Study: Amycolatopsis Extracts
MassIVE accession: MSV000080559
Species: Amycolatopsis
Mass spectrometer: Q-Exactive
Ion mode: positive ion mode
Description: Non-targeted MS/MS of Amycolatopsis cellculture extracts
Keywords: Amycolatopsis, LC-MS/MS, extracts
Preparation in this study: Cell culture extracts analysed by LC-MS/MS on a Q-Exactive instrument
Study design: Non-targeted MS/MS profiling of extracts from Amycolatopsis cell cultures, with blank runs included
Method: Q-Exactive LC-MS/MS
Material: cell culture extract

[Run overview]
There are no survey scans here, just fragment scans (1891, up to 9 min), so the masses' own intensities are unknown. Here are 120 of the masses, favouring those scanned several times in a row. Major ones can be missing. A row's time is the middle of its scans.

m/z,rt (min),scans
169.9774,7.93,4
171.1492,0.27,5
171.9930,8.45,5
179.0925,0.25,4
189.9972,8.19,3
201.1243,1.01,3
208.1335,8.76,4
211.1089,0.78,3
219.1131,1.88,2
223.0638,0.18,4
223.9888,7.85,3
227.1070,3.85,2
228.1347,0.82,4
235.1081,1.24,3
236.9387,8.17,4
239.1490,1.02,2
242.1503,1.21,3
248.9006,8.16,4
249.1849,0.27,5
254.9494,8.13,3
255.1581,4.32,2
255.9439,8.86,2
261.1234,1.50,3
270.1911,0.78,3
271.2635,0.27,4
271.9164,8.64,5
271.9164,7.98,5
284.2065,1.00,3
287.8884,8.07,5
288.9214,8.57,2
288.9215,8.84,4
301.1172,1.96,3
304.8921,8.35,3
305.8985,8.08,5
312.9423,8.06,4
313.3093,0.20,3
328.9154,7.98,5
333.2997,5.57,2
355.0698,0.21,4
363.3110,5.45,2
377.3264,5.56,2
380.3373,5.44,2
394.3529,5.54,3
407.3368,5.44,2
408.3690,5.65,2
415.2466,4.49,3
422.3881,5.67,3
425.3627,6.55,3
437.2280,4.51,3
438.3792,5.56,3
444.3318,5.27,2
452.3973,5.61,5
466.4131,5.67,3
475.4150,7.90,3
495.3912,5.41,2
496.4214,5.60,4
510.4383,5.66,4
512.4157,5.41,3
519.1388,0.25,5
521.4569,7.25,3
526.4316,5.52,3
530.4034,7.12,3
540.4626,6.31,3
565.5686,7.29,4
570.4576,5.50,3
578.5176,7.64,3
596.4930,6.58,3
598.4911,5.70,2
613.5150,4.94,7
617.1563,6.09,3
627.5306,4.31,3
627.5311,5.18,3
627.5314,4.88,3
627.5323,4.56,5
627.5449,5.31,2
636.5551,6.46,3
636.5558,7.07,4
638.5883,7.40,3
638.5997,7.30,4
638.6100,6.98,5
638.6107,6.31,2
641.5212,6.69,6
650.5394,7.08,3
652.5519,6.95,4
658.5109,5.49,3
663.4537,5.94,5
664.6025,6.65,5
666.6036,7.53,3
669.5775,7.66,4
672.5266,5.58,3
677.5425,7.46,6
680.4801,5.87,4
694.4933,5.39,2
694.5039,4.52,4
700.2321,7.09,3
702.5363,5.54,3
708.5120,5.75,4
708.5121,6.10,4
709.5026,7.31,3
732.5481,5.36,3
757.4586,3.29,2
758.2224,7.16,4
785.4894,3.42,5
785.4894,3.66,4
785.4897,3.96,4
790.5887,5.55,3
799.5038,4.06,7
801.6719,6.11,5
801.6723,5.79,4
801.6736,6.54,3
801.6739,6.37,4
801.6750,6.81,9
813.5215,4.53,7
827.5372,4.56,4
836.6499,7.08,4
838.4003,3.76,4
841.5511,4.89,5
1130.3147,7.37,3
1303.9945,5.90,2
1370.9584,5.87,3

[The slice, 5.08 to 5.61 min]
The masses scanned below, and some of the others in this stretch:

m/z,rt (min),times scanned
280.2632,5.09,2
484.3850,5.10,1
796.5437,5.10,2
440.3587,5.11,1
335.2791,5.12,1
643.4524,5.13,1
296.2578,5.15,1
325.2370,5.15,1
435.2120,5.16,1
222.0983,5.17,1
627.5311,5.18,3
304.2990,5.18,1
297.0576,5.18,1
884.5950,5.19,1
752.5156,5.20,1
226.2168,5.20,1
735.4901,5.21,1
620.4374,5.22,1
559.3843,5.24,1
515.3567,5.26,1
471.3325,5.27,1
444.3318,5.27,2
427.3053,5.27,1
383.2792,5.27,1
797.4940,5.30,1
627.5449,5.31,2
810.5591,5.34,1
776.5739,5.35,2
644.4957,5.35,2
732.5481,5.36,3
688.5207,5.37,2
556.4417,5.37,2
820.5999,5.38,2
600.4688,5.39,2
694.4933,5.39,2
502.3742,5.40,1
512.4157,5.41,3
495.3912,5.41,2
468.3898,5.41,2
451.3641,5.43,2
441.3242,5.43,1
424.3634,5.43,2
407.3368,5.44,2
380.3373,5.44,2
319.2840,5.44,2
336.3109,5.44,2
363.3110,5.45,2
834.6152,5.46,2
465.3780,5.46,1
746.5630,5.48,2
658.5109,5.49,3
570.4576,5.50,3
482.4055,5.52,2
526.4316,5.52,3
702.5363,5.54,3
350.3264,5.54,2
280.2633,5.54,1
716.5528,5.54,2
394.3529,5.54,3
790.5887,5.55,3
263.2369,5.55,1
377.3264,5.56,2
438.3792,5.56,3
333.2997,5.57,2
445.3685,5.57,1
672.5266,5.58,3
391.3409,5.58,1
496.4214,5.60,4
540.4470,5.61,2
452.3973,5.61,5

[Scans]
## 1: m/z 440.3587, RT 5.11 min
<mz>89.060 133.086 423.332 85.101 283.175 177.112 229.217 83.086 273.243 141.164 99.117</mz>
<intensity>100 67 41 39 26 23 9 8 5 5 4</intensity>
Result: Likely formula C22H46O7 ([M+NH4]+, ion C22H50NO7+). Estimated probability 0.99. Likely class: Organooxygen compounds.
Ranked candidates for C22H46O7 [M+NH4]+: CCCCCCCCCCOCCOCCOCCOCCOCCOCCO: 45%; CC(C)CCCCCCCOCCOCCOCCOCCOCCOCCO: 6%; other: 49%
Assigned peaks: 423.332 = C22H47O7+ loss of NH3; 283.175 = C12H27O7+; 229.217 = C14H29O2+; 177.112 = C8H17O4+; 141.164 = C10H21+; 133.086 = C6H13O3+; 99.117 = C7H15+; 89.060 = C4H9O2+; 85.101 = C6H13+; 83.086 = C6H11+

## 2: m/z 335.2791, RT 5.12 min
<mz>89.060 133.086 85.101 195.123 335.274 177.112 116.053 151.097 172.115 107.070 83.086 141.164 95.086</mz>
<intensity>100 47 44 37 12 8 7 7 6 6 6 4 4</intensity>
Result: Level 3: related to the [M+H]+ ion of Tetraethyleneglycol monobutyl ether, CCCCOCCOCCOCCOCCO, with +C6H12 (+84.0939 Da). (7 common, 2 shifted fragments) Likely C18H38O5, observed as [M+H]+. The formula is firmer than the structure.
Assigned peaks: 195.123 = C8H19O5+; 151.097 = C6H15O4+; 141.164 = C10H21+; 107.070 = C4H11O3+; 83.086 = C6H11+

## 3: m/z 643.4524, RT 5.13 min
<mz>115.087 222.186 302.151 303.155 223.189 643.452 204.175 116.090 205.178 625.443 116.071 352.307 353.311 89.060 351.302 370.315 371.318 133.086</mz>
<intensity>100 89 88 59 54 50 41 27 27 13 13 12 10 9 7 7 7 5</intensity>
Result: Neutral losses: H2O to 625.443. By mass alone: 133.086 C6H13O3+, 116.071 C5H10NO2+, 115.087 C5H11N2O+, 89.060 C4H9O2+.

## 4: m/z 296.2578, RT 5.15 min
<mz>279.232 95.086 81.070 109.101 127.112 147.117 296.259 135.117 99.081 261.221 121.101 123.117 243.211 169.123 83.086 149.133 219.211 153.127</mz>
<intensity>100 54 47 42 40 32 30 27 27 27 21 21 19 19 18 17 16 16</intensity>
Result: Composition C18H34NO2+; not identified further. Estimated probability 1.00.
Assigned peaks: 296.259 = precursor; 279.232 = C18H31O2+ loss of NH3; 261.221 = C18H29O+ loss of H2O + NH3; 243.211 = C18H27+ loss of 2 H2O + NH3; 219.211 = C16H27+ loss of C2H7NO2; 169.123 = C10H17O2+; 153.127 = C10H17O+; 149.133 = C11H17+; 147.117 = C11H15+; 135.117 = C10H15+; 127.112 = C8H15O+; 123.117 = C9H15+; 121.101 = C9H13+; 109.101 = C8H13+; 99.081 = C6H11O+; 95.086 = C7H11+; 83.086 = C6H11+; 81.070 = C6H9+

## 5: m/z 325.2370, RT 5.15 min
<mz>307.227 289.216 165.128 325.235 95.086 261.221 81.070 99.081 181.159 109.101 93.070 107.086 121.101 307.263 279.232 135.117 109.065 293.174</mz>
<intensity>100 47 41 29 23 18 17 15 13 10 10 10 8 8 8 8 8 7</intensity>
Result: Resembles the [M+H]+ spectrum of FA 18:2;O (m/z 297.2424); the precursor differs by +CO. (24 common, 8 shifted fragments) Ion C19H33O4+, neutral C19H32O4. Treat the relationship as a lead only.
Assigned peaks: 325.235 = precursor; 307.227 = C19H31O3+ loss of H2O; 289.216 = C19H29O2+ loss of 2 H2O; 279.232 = C18H31O2+ loss of CH2O2; 261.221 = C18H29O+ loss of CH2O2 + H2O; 181.159 = C12H21O+; 165.128 = C11H17O+; 135.117 = C10H15+; 121.101 = C9H13+; 109.101 = C8H13+; 109.065 = C7H9O+; 107.086 = C8H11+; 99.081 = C6H11O+; 95.086 = C7H11+; 93.070 = C7H9+; 81.070 = C6H9+

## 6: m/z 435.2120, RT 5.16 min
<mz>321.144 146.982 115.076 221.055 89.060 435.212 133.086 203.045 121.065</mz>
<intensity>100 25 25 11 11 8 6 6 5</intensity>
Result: Likely formula C18H37O8P ([M+Na]+, ion C18H37NaO8P+). Estimated probability 0.97.
Ranked candidates for C18H37O8P [M+Na]+: bis(2-butoxyethyl) 2-(4-oxobutoxy)ethyl phosphate, CCCCOCCOP(=O)(OCCOCCCC)OCCOCCCC=O: 11%; CCCCOCCOP(=O)(OCCOCCCC)OCCOC(=O)CCC (in silico): 8%; CCCCOCCOP(=O)(OCCOCCCC)OCCOC(=O)C(C)C (in silico): 3%; other: 78%
Assigned peaks: 435.212 = precursor; 321.144 = C12H27NaO6P+; 221.055 = C6H15NaO5P+; 203.045 = C6H13NaO4P+; 146.982 = C2H5NaO4P+; 133.086 = C6H13O3+; 121.065 = C8H9O+; 115.076 = C6H11O2+; 89.060 = C4H9O2+

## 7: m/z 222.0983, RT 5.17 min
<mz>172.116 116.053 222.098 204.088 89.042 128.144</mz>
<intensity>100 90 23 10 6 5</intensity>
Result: [M+H]+ of C9H19NOS2; best candidate, uncertain: hydroxy N,N-dibutylcarbamodithioate, CCCCN(CCCC)C(=S)SO. Estimated probability 0.53.
Ranked candidates for C9H19NOS2 [M+H]+: hydroxy N,N-dibutylcarbamodithioate, CCCCN(CCCC)C(=S)SO: 53%; other: 47%
Assigned peaks: 222.098 = precursor; 204.088 = C9H18NS2+ loss of H2O; 172.116 = C9H18NS+ loss of H2OS; 128.144 = C8H18N+ loss of CH2OS2; 116.053 = C5H10NS+; 89.042 = C4H9S+

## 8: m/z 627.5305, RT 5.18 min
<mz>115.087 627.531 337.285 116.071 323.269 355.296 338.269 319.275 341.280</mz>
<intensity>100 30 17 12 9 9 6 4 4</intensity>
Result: Likely formula C36H70N2O6 ([M+H]+, ion C36H71N2O6+). Estimated probability 0.99.
Assigned peaks: 627.531 = precursor; 355.296 = C20H39N2O3+; 341.280 = C19H37N2O3+; 338.269 = C20H36NO3+; 337.285 = C20H37N2O2+; 323.269 = C19H35N2O2+; 319.275 = C20H35N2O+; 116.071 = C5H10NO2+; 115.087 = C5H11N2O+

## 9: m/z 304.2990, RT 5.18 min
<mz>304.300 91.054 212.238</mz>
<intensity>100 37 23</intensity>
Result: Composition C21H38N+; not identified further. Estimated probability 0.92.
Assigned peaks: 304.300 = precursor; 212.238 = C14H30N+ loss of C7H8; 91.054 = C7H7+

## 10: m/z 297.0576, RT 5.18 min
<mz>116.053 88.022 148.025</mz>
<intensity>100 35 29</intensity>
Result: Ion formula probably C9H17N2O5S2+. Estimated probability 0.87.
Assigned peaks: 116.053 = C5H10NS+; 88.022 = C3H6NS+

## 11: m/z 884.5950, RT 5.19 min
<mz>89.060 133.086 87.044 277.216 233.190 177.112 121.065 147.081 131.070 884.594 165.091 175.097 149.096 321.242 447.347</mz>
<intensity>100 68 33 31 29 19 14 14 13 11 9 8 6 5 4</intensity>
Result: [M+NH4]+ of C44H82O16; best candidate, uncertain: CC(C)(C)CC(C)(C)c1ccc(OCCOCCOCCOCCOCCOCCOCCOCCOCCOCCOCCOCCOCCOCCOCCO)cc1. Estimated probability 0.56.
Ranked candidates for C44H82O16 [M+NH4]+: CC(C)(C)CC(C)(C)c1ccc(OCCOCCOCCOCCOCCOCCOCCOCCOCCOCCOCCOCCOCCOCCOCCO)cc1: 56%; other: 44%
Assigned peaks: 884.594 = precursor; 447.347 = C28H47O4+; 321.242 = C20H33O3+; 277.216 = C18H29O2+; 233.190 = C16H25O+; 177.112 = C8H17O4+; 175.097 = C8H15O4+; 165.091 = C10H13O2+; 149.096 = C10H13O+; 147.081 = C10H11O+; 133.086 = C6H13O3+; 131.070 = C6H11O3+; 121.065 = C8H9O+; 89.060 = C4H9O2+; 87.044 = C4H7O2+

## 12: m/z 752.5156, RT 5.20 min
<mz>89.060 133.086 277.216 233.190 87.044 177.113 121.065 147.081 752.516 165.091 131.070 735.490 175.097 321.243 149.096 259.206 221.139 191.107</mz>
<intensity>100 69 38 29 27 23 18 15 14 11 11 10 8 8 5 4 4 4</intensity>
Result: Likely formula C38H70O13 ([M+NH4]+, ion C38H74NO13+). Estimated probability 0.97.
Ranked candidates for C38H70O13 [M+NH4]+: CC(C)(C)CC(C)(C)c1ccc(OCCOCCOCCOCCOCCOCCOCCOCCOCCOCCOCCOCCO)cc1: 48%; CCCCCCCCc1ccc(OCCOCCOCCOCCOCCOCCOCCOCCOCCOCCOCCOCCO)cc1: 12%; other: 40%
Assigned peaks: 752.516 = precursor; 735.490 = C38H71O13+ loss of NH3; 321.243 = C20H33O3+; 277.216 = C18H29O2+; 259.206 = C18H27O+; 233.190 = C16H25O+; 221.139 = C10H21O5+; 191.107 = C12H15O2+; 177.113 = C8H17O4+; 175.097 = C8H15O4+; 165.091 = C10H13O2+; 149.096 = C10H13O+; 147.081 = C10H11O+; 133.086 = C6H13O3+; 131.070 = C6H11O3+; 121.065 = C8H9O+; 89.060 = C4H9O2+; 87.044 = C4H7O2+

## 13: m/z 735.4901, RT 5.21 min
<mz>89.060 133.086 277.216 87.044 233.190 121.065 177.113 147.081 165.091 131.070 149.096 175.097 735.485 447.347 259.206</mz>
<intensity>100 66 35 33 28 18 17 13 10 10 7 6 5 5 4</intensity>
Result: Elutes with scan 12, and together they fit one molecule, C38H70O13, as [M+NH4]+ there and [M+H]+ here. [M+H]+ of C38H70O13; best candidate, uncertain: CC(C)(C)CC(C)(C)c1ccc(OCCOCCOCCOCCOCCOCCOCCOCCOCCOCCOCCOCCO)cc1. Estimated probability 0.51. Likely class: Benzene and substituted derivatives.
Ranked candidates for C38H70O13 [M+H]+: CC(C)(C)CC(C)(C)c1ccc(OCCOCCOCCOCCOCCOCCOCCOCCOCCOCCOCCOCCO)cc1: 51%; CCCCCCCCc1ccc(OCCOCCOCCOCCOCCOCCOCCOCCOCCOCCOCCOCCO)cc1: 6%; other: 43%
Assigned peaks: 735.485 = precursor; 277.216 = C18H29O2+; 259.206 = C18H27O+; 233.190 = C16H25O+; 177.113 = C8H17O4+; 175.097 = C8H15O4+; 165.091 = C10H13O2+; 149.096 = C10H13O+; 147.081 = C10H11O+; 133.086 = C6H13O3+; 131.070 = C6H11O3+; 121.065 = C8H9O+; 89.060 = C4H9O2+; 87.044 = C4H7O2+

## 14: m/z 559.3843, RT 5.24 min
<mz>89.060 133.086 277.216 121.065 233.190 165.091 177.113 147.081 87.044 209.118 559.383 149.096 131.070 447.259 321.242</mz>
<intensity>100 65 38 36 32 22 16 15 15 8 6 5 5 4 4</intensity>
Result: [M+H]+ of C30H54O9; a weak lead is Anapoe-X-114, CC(C)(C)CC(C)(C)c1ccc(OCCOCCOCCOCCOCCOCCOCCOCCO)cc1 or something close to it. Estimated probability 0.51.
Ranked candidates for C30H54O9 [M+H]+: Anapoe-X-114, CC(C)(C)CC(C)(C)c1ccc(OCCOCCOCCOCCOCCOCCOCCOCCO)cc1: 41%; other: 59%
Assigned peaks: 559.383 = precursor; 447.259 = C22H39O9+; 321.242 = C20H33O3+; 277.216 = C18H29O2+; 233.190 = C16H25O+; 209.118 = C12H17O3+; 177.113 = C8H17O4+; 165.091 = C10H13O2+; 149.096 = C10H13O+; 147.081 = C10H11O+; 133.086 = C6H13O3+; 131.070 = C6H11O3+; 121.065 = C8H9O+; 89.060 = C4H9O2+; 87.044 = C4H7O2+

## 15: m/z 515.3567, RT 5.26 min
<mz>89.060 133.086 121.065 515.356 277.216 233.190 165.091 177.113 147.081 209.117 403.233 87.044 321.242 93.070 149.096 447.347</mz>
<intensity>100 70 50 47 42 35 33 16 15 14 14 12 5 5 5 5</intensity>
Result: Likely CC(C)(C)CC(C)(C)c1ccc(OCCOCCOCCOCCOCCOCCOCCO)cc1 (C28H50O8, [M+H]+). Estimated probability 0.70.
Ranked candidates for C28H50O8 [M+H]+: CC(C)(C)CC(C)(C)c1ccc(OCCOCCOCCOCCOCCOCCOCCO)cc1: 70%; other: 30%
Assigned peaks: 515.356 = precursor; 403.233 = C20H35O8+; 321.242 = C20H33O3+; 277.216 = C18H29O2+; 233.190 = C16H25O+; 209.117 = C12H17O3+; 165.091 = C10H13O2+; 149.096 = C10H13O+; 147.081 = C10H11O+; 121.065 = C8H9O+; 93.070 = C7H9+; 87.044 = C4H7O2+

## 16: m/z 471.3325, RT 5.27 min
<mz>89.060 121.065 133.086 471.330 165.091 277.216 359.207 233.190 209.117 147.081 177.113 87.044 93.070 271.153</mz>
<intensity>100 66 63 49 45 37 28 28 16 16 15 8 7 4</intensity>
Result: Likely CC(C)(C)CC(C)(C)c1ccc(OCCOCCOCCOCCOCCOCCO)cc1 (C26H46O7, [M+H]+). Estimated probability 0.71.
Ranked candidates for C26H46O7 [M+H]+: CC(C)(C)CC(C)(C)c1ccc(OCCOCCOCCOCCOCCOCCO)cc1: 71%; other: 29%
Assigned peaks: 471.330 = precursor; 359.207 = C18H31O7+; 277.216 = C18H29O2+; 271.153 = C14H23O5+; 233.190 = C16H25O+; 209.117 = C12H17O3+; 165.091 = C10H13O2+; 147.081 = C10H11O+; 121.065 = C8H9O+; 93.070 = C7H9+; 87.044 = C4H7O2+

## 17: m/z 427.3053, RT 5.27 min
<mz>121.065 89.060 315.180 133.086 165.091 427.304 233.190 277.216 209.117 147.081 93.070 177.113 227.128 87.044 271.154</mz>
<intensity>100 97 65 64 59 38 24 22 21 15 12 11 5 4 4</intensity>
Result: [M+H]+ of C24H42O6; best candidate, uncertain: CC(C)(C)CC(C)(C)c1ccc(OCCOCCOCCOCCOCCO)cc1. Estimated probability 0.69. Likely class: Benzene and substituted derivatives.
Ranked candidates for C24H42O6 [M+H]+: CC(C)(C)CC(C)(C)c1ccc(OCCOCCOCCOCCOCCO)cc1: 69%; other: 31%
Assigned peaks: 427.304 = precursor; 315.180 = C16H27O6+; 277.216 = C18H29O2+; 271.154 = C14H23O5+; 233.190 = C16H25O+; 227.128 = C12H19O4+; 209.117 = C12H17O3+; 165.091 = C10H13O2+; 147.081 = C10H11O+; 121.065 = C8H9O+; 93.070 = C7H9+; 87.044 = C4H7O2+

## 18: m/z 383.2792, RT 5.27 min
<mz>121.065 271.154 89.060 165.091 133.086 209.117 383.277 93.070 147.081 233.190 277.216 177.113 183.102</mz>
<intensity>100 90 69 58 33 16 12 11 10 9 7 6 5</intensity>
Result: Likely Triton X-45(n=4), CC(C)(C)CC(C)(C)c1ccc(OCCOCCOCCOCCO)cc1 (C22H38O5, [M+H]+). Estimated probability 0.76.
Ranked candidates for C22H38O5 [M+H]+: Triton X-45(n=4), CC(C)(C)CC(C)(C)c1ccc(OCCOCCOCCOCCO)cc1: 76%; other: 24%
Assigned peaks: 383.277 = precursor; 277.216 = C18H29O2+; 271.154 = C14H23O5+; 233.190 = C16H25O+; 209.117 = C12H17O3+; 183.102 = C10H15O3+; 165.091 = C10H13O2+; 147.081 = C10H11O+; 121.065 = C8H9O+; 93.070 = C7H9+

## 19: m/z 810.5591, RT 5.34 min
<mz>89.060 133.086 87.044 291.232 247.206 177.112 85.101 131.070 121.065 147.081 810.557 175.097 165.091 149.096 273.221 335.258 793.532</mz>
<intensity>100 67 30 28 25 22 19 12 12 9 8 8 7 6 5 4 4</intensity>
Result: [M+NH4]+ of C41H76O14; a weak lead is CCCCCCCCCc1ccc(OCCOCCOCCOCCOCCOCCOCCOCCOCCOCCOCCOCCOCCO)cc1 or something close to it. Estimated probability 0.52.
Ranked candidates for C41H76O14 [M+NH4]+: CCCCCCCCCc1ccc(OCCOCCOCCOCCOCCOCCOCCOCCOCCOCCOCCOCCOCCO)cc1: 23%; CCCCCCC(C)(C)c1ccc(OCCOCCOCCOCCOCCOCCOCCOCCOCCOCCOCCOCCOCCO)cc1: 5%; CCC(C)CCC(CC)c1ccc(OCCOCCOCCOCCOCCOCCOCCOCCOCCOCCOCCOCCOCCO)cc1: 5%; CCCCCC(C)(CC)c1ccc(OCCOCCOCCOCCOCCOCCOCCOCCOCCOCCOCCOCCOCCO)cc1: 3%; other: 64%
Assigned peaks: 810.557 = precursor; 793.532 = C41H77O14+ loss of NH3; 335.258 = C21H35O3+; 291.232 = C19H31O2+; 273.221 = C19H29O+; 247.206 = C17H27O+; 177.112 = C8H17O4+; 175.097 = C8H15O4+; 165.091 = C10H13O2+; 149.096 = C10H13O+; 147.081 = C10H11O+; 133.086 = C6H13O3+; 131.070 = C6H11O3+; 121.065 = C8H9O+; 89.060 = C4H9O2+; 87.044 = C4H7O2+; 85.101 = C6H13+

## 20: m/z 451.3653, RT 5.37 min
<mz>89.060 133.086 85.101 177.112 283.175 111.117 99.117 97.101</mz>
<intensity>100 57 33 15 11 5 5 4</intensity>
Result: [M+H]+ of C24H50O7; a weak lead is Hexaethylene glycol monododecyl ether, CCCCCCCCCCCCOCCOCCOCCOCCOCCOCCO or something close to it. Estimated probability 0.57. Likely class: Organooxygen compounds.
Assigned peaks: 283.175 = C12H27O7+; 111.117 = C8H15+; 99.117 = C7H15+; 97.101 = C7H13+; 85.101 = C6H13+

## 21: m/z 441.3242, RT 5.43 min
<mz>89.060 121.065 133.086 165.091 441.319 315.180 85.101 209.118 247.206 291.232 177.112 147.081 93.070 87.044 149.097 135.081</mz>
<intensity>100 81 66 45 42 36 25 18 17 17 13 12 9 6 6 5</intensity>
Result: Likely formula C25H44O6 ([M+H]+, ion C25H45O6+). Estimated probability 0.99. Likely class: Benzene and substituted derivatives.
Ranked candidates for C25H44O6 [M+H]+: CCCCCCC(C)(C)c1ccc(OCCOCCOCCOCCOCCO)cc1: 23%; CCCCCCCCCc1ccc(OCCOCCOCCOCCOCCO)cc1: 22%; other: 55%
Assigned peaks: 441.319 = precursor; 315.180 = C16H27O6+; 291.232 = C19H31O2+; 247.206 = C17H27O+; 209.118 = C12H17O3+; 165.091 = C10H13O2+; 149.097 = C10H13O+; 147.081 = C10H11O+; 135.081 = C9H11O+; 121.065 = C8H9O+; 93.070 = C7H9+; 87.044 = C4H7O2+; 85.101 = C6H13+

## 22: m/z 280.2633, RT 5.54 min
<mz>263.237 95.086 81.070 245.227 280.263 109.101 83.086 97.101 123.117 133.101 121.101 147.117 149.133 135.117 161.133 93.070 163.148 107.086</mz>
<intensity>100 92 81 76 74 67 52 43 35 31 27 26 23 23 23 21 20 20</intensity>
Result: A weak lead: FA 18:2 amide, C18H33NO, [M+H]+. Estimated probability 0.65.
Assigned peaks: 280.263 = precursor; 263.237 = C18H31O+ loss of NH3; 245.227 = C18H29+ loss of H2O + NH3; 163.148 = C12H19+; 149.133 = C11H17+; 147.117 = C11H15+; 135.117 = C10H15+; 133.101 = C10H13+; 123.117 = C9H15+; 121.101 = C9H13+; 109.101 = C8H13+; 107.086 = C8H11+; 97.101 = C7H13+; 95.086 = C7H11+; 93.070 = C7H9+; 83.086 = C6H11+; 81.070 = C6H9+

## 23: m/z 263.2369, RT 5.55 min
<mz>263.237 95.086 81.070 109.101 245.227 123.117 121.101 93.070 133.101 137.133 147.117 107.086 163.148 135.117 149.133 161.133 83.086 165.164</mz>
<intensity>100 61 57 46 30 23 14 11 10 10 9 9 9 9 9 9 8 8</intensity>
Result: Comes out with scan 22, and the two masses fit one molecule, C18H33NO, as [M+H]+ there and [M+H-NH3]+ here. So this ion is probably C18H31O+.
Assigned peaks: 263.237 = precursor; 245.227 = C18H29+ loss of H2O; 165.164 = C12H21+ loss of C6H10O; 163.148 = C12H19+; 161.133 = C12H17+; 149.133 = C11H17+; 147.117 = C11H15+; 137.133 = C10H17+; 135.117 = C10H15+; 133.101 = C10H13+; 123.117 = C9H15+; 121.101 = C9H13+; 109.101 = C8H13+; 107.086 = C8H11+; 95.086 = C7H11+; 93.070 = C7H9+; 83.086 = C6H11+; 81.070 = C6H9+

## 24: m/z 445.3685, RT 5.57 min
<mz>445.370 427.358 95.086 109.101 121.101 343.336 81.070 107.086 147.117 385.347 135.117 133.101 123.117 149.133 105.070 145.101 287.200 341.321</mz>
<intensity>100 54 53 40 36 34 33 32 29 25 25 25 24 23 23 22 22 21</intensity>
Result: Composition C29H49O3+; not identified further. Estimated probability 1.00.
Assigned peaks: 445.370 = precursor; 427.358 = C29H47O2+ loss of H2O; 385.347 = C27H45O+ loss of C2H4O2; 343.336 = C25H43+; 341.321 = C25H41+; 287.200 = C19H27O2+; 149.133 = C11H17+; 147.117 = C11H15+; 145.101 = C11H13+; 135.117 = C10H15+; 133.101 = C10H13+; 123.117 = C9H15+; 121.101 = C9H13+; 109.101 = C8H13+; 107.086 = C8H11+; 105.070 = C8H9+; 95.086 = C7H11+; 81.070 = C6H9+

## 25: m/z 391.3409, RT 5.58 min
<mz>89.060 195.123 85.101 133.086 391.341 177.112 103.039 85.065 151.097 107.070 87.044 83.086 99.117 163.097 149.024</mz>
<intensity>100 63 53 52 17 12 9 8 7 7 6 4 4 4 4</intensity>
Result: Composition C22H47O5+; not identified further. Estimated probability 1.00.
Assigned peaks: 391.341 = precursor; 195.123 = C8H19O5+; 163.097 = C7H15O4+; 151.097 = C6H15O4+; 107.070 = C4H11O3+; 103.039 = C4H7O3+; 99.117 = C7H15+; 87.044 = C4H7O2+; 85.101 = C6H13+; 85.065 = C5H9O+; 83.086 = C6H11+

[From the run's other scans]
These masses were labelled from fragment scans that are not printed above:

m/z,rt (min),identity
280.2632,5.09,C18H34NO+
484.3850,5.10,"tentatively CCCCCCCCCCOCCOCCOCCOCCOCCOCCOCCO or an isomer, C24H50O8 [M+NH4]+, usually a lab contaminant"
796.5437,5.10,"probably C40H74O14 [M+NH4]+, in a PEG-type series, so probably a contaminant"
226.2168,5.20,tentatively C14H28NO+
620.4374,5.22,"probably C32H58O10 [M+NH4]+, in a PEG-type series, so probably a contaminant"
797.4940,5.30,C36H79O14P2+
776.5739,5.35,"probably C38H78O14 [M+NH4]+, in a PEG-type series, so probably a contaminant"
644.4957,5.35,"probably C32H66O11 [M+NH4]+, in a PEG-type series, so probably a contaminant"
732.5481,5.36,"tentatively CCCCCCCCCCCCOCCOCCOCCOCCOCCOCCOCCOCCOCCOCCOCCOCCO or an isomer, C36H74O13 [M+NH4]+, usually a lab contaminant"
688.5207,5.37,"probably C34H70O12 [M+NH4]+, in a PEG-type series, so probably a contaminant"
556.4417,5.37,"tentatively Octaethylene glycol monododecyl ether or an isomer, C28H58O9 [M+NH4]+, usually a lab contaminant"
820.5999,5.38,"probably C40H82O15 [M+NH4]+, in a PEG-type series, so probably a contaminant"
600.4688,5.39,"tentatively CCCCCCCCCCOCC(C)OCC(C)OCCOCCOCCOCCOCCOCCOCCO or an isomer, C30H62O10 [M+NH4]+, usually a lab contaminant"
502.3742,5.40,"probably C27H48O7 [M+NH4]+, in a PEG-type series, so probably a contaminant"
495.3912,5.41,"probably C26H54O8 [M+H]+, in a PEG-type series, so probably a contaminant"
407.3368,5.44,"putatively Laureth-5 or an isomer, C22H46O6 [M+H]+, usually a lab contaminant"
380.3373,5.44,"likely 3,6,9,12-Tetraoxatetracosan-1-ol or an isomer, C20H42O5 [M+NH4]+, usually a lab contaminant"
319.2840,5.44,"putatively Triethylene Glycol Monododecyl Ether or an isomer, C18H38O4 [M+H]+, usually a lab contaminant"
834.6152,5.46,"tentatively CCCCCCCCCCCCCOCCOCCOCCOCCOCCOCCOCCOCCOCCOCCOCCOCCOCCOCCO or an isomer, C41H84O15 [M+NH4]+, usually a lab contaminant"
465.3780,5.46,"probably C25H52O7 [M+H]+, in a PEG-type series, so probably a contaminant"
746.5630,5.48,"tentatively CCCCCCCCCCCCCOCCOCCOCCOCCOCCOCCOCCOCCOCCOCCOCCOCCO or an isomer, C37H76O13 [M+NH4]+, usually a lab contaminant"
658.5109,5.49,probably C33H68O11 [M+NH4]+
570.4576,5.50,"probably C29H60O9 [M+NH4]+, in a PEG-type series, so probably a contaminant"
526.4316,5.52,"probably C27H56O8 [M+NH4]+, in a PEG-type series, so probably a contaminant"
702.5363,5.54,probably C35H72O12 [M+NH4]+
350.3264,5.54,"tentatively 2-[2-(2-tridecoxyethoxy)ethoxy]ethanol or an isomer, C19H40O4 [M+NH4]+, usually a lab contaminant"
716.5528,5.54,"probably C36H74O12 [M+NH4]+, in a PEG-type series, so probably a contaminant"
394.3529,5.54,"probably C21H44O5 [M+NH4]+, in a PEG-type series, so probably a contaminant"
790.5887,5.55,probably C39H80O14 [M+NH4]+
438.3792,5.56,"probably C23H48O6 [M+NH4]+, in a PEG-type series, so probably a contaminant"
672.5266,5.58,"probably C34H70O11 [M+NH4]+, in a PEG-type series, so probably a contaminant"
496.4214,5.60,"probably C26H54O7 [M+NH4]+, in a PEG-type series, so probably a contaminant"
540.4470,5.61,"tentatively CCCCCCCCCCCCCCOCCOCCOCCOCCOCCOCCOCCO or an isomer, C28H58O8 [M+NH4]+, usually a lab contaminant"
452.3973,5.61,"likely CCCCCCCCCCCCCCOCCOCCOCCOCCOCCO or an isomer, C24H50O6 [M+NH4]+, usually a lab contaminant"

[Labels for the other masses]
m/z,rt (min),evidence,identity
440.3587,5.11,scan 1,"probably C22H46O7 [M+NH4]+, in a PEG-type series, so probably a contaminant"
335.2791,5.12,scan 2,probably C18H38O5 [M+H]+
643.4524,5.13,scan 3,no label
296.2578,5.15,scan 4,C18H34NO2+
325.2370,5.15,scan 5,probably C19H32O4 [M+H]+
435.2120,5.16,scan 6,probably C18H37O8P [M+Na]+
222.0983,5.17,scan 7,"tentatively hydroxy N,N-dibutylcarbamodithioate, C9H19NOS2 [M+H]+, usually a lab contaminant"
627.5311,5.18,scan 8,probably C36H70N2O6 [M+H]+
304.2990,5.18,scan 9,C21H38N+
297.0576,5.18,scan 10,tentatively C9H17N2O5S2+
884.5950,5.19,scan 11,"tentatively CC(C)(C)CC(C)(C)c1ccc(OCCOCCOCCOCCOCCOCCOCCOCCOCCOCCOCCOCCOCCOCCOCCO)cc1, C44H82O16 [M+NH4]+, usually a lab contaminant"
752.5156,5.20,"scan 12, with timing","probably [M+NH4]+ of the molecule that gives 735.4901 (C38H70O13), usually a lab contaminant"
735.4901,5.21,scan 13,"tentatively CC(C)(C)CC(C)(C)c1ccc(OCCOCCOCCOCCOCCOCCOCCOCCOCCOCCOCCOCCO)cc1, C38H70O13 [M+H]+, usually a lab contaminant"
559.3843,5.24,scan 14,"tentatively Anapoe-X-114 or an isomer, C30H54O9 [M+H]+, usually a lab contaminant"
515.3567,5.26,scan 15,"likely CC(C)(C)CC(C)(C)c1ccc(OCCOCCOCCOCCOCCOCCOCCO)cc1, C28H50O8 [M+H]+, usually a lab contaminant"
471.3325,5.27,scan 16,"likely CC(C)(C)CC(C)(C)c1ccc(OCCOCCOCCOCCOCCOCCO)cc1, C26H46O7 [M+H]+, usually a lab contaminant"
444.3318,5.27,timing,"probably [M+NH4]+ of the molecule that gives 427.3053 (tentatively CC(C)(C)CC(C)(C)c1ccc(OCCOCCOCCOCCOCCO)cc1), usually a lab contaminant"
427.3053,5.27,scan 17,"tentatively CC(C)(C)CC(C)(C)c1ccc(OCCOCCOCCOCCOCCO)cc1, C24H42O6 [M+H]+, usually a lab contaminant"
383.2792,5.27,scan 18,"likely Triton X-45(n=4), C22H38O5 [M+H]+, usually a lab contaminant"
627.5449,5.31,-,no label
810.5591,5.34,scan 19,"tentatively CCCCCCCCCc1ccc(OCCOCCOCCOCCOCCOCCOCCOCCOCCOCCOCCOCCOCCO)cc1 or an isomer, C41H76O14 [M+NH4]+, usually a lab contaminant"
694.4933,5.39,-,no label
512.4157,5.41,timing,"probably [M+NH4]+ of the molecule that gives 495.3912 (C26H54O8), in a PEG-type series, so probably a contaminant"
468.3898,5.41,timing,"probably [M+NH4]+ of the molecule that gives 451.3641 (tentatively Hexaethylene glycol monododecyl ether or an isomer), usually a lab contaminant"
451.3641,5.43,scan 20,"tentatively Hexaethylene glycol monododecyl ether or an isomer, C24H50O7 [M+H]+, usually a lab contaminant"
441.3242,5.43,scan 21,probably C25H44O6 [M+H]+
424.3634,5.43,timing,"probably [M+NH4]+ of the molecule that gives 407.3368 (putatively Laureth-5 or an isomer), usually a lab contaminant"
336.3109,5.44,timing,"probably [M+NH4]+ of the molecule that gives 319.2840 (putatively Triethylene Glycol Monododecyl Ether or an isomer), usually a lab contaminant"
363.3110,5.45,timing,"probably [M+H]+ of the molecule that gives 380.3373 (likely 3,6,9,12-Tetraoxatetracosan-1-ol or an isomer), usually a lab contaminant"
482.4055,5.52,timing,"probably [M+NH4]+ of the molecule that gives 465.3780 (C25H52O7), in a PEG-type series, so probably a contaminant"
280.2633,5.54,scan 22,"tentatively FA 18:2 amide, C18H33NO [M+H]+"
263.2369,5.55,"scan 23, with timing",probably [M+H-NH3]+ of the molecule that gives 280.2633 (tentatively FA 18:2 amide)
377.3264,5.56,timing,"probably [M+H]+ of the molecule that gives 394.3529 (C21H44O5), in a PEG-type series, so probably a contaminant"
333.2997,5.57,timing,"probably [M+H]+ of the molecule that gives 350.3264 (tentatively 2-[2-(2-tridecoxyethoxy)ethoxy]ethanol or an isomer), usually a lab contaminant"
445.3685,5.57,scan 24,C29H49O3+
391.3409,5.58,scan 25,C22H47O5+

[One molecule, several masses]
- At 5.21 min, 2 masses probably come from one molecule, tentatively CC(C)(C)CC(C)(C)c1ccc(OCCOCCOCCOCCOCCOCCOCCOCCOCCOCCOCCOCCO)cc1 (C38H70O13), usually a lab contaminant: 735.4901 [M+H]+ and 752.5156 [M+NH4]+.
- At 5.27 min, 2 masses probably come from one molecule, tentatively CC(C)(C)CC(C)(C)c1ccc(OCCOCCOCCOCCOCCO)cc1 (C24H42O6), usually a lab contaminant: 427.3053 [M+H]+ and 444.3318 [M+NH4]+.
- At 5.41 min, 2 masses probably come from one molecule, C26H54O8, in a PEG-type series, so probably a contaminant: 495.3912 [M+H]+ and 512.4157 [M+NH4]+.
- At 5.43 min, 2 masses probably come from one molecule, tentatively Hexaethylene glycol monododecyl ether or an isomer (C24H50O7), usually a lab contaminant: 451.3641 [M+H]+ and 468.3898 [M+NH4]+.
- At 5.44 min, 2 masses probably come from one molecule, putatively Laureth-5 or an isomer (C22H46O6), usually a lab contaminant: 407.3368 [M+H]+ and 424.3634 [M+NH4]+.
- At 5.44 min, 2 masses probably come from one molecule, likely 3,6,9,12-Tetraoxatetracosan-1-ol or an isomer (C20H42O5), usually a lab contaminant: 380.3373 [M+NH4]+ and 363.3110 [M+H]+.
- At 5.44 min, 2 masses probably come from one molecule, putatively Triethylene Glycol Monododecyl Ether or an isomer (C18H38O4), usually a lab contaminant: 319.2840 [M+H]+ and 336.3109 [M+NH4]+.
- At 5.46 min, 2 masses probably come from one molecule, C25H52O7, in a PEG-type series, so probably a contaminant: 465.3780 [M+H]+ and 482.4055 [M+NH4]+.
- At 5.54 min, 2 masses probably come from one molecule, tentatively 2-[2-(2-tridecoxyethoxy)ethoxy]ethanol or an isomer (C19H40O4), usually a lab contaminant: 350.3264 [M+NH4]+ and 333.2997 [M+H]+.
- At 5.54 min, 2 masses probably come from one molecule, tentatively FA 18:2 amide (C18H33NO): 280.2633 [M+H]+ and 263.2369 [M+H-NH3]+.
- At 5.54 min, 2 masses probably come from one molecule, C21H44O5, in a PEG-type series, so probably a contaminant: 394.3529 [M+NH4]+ and 377.3264 [M+H]+.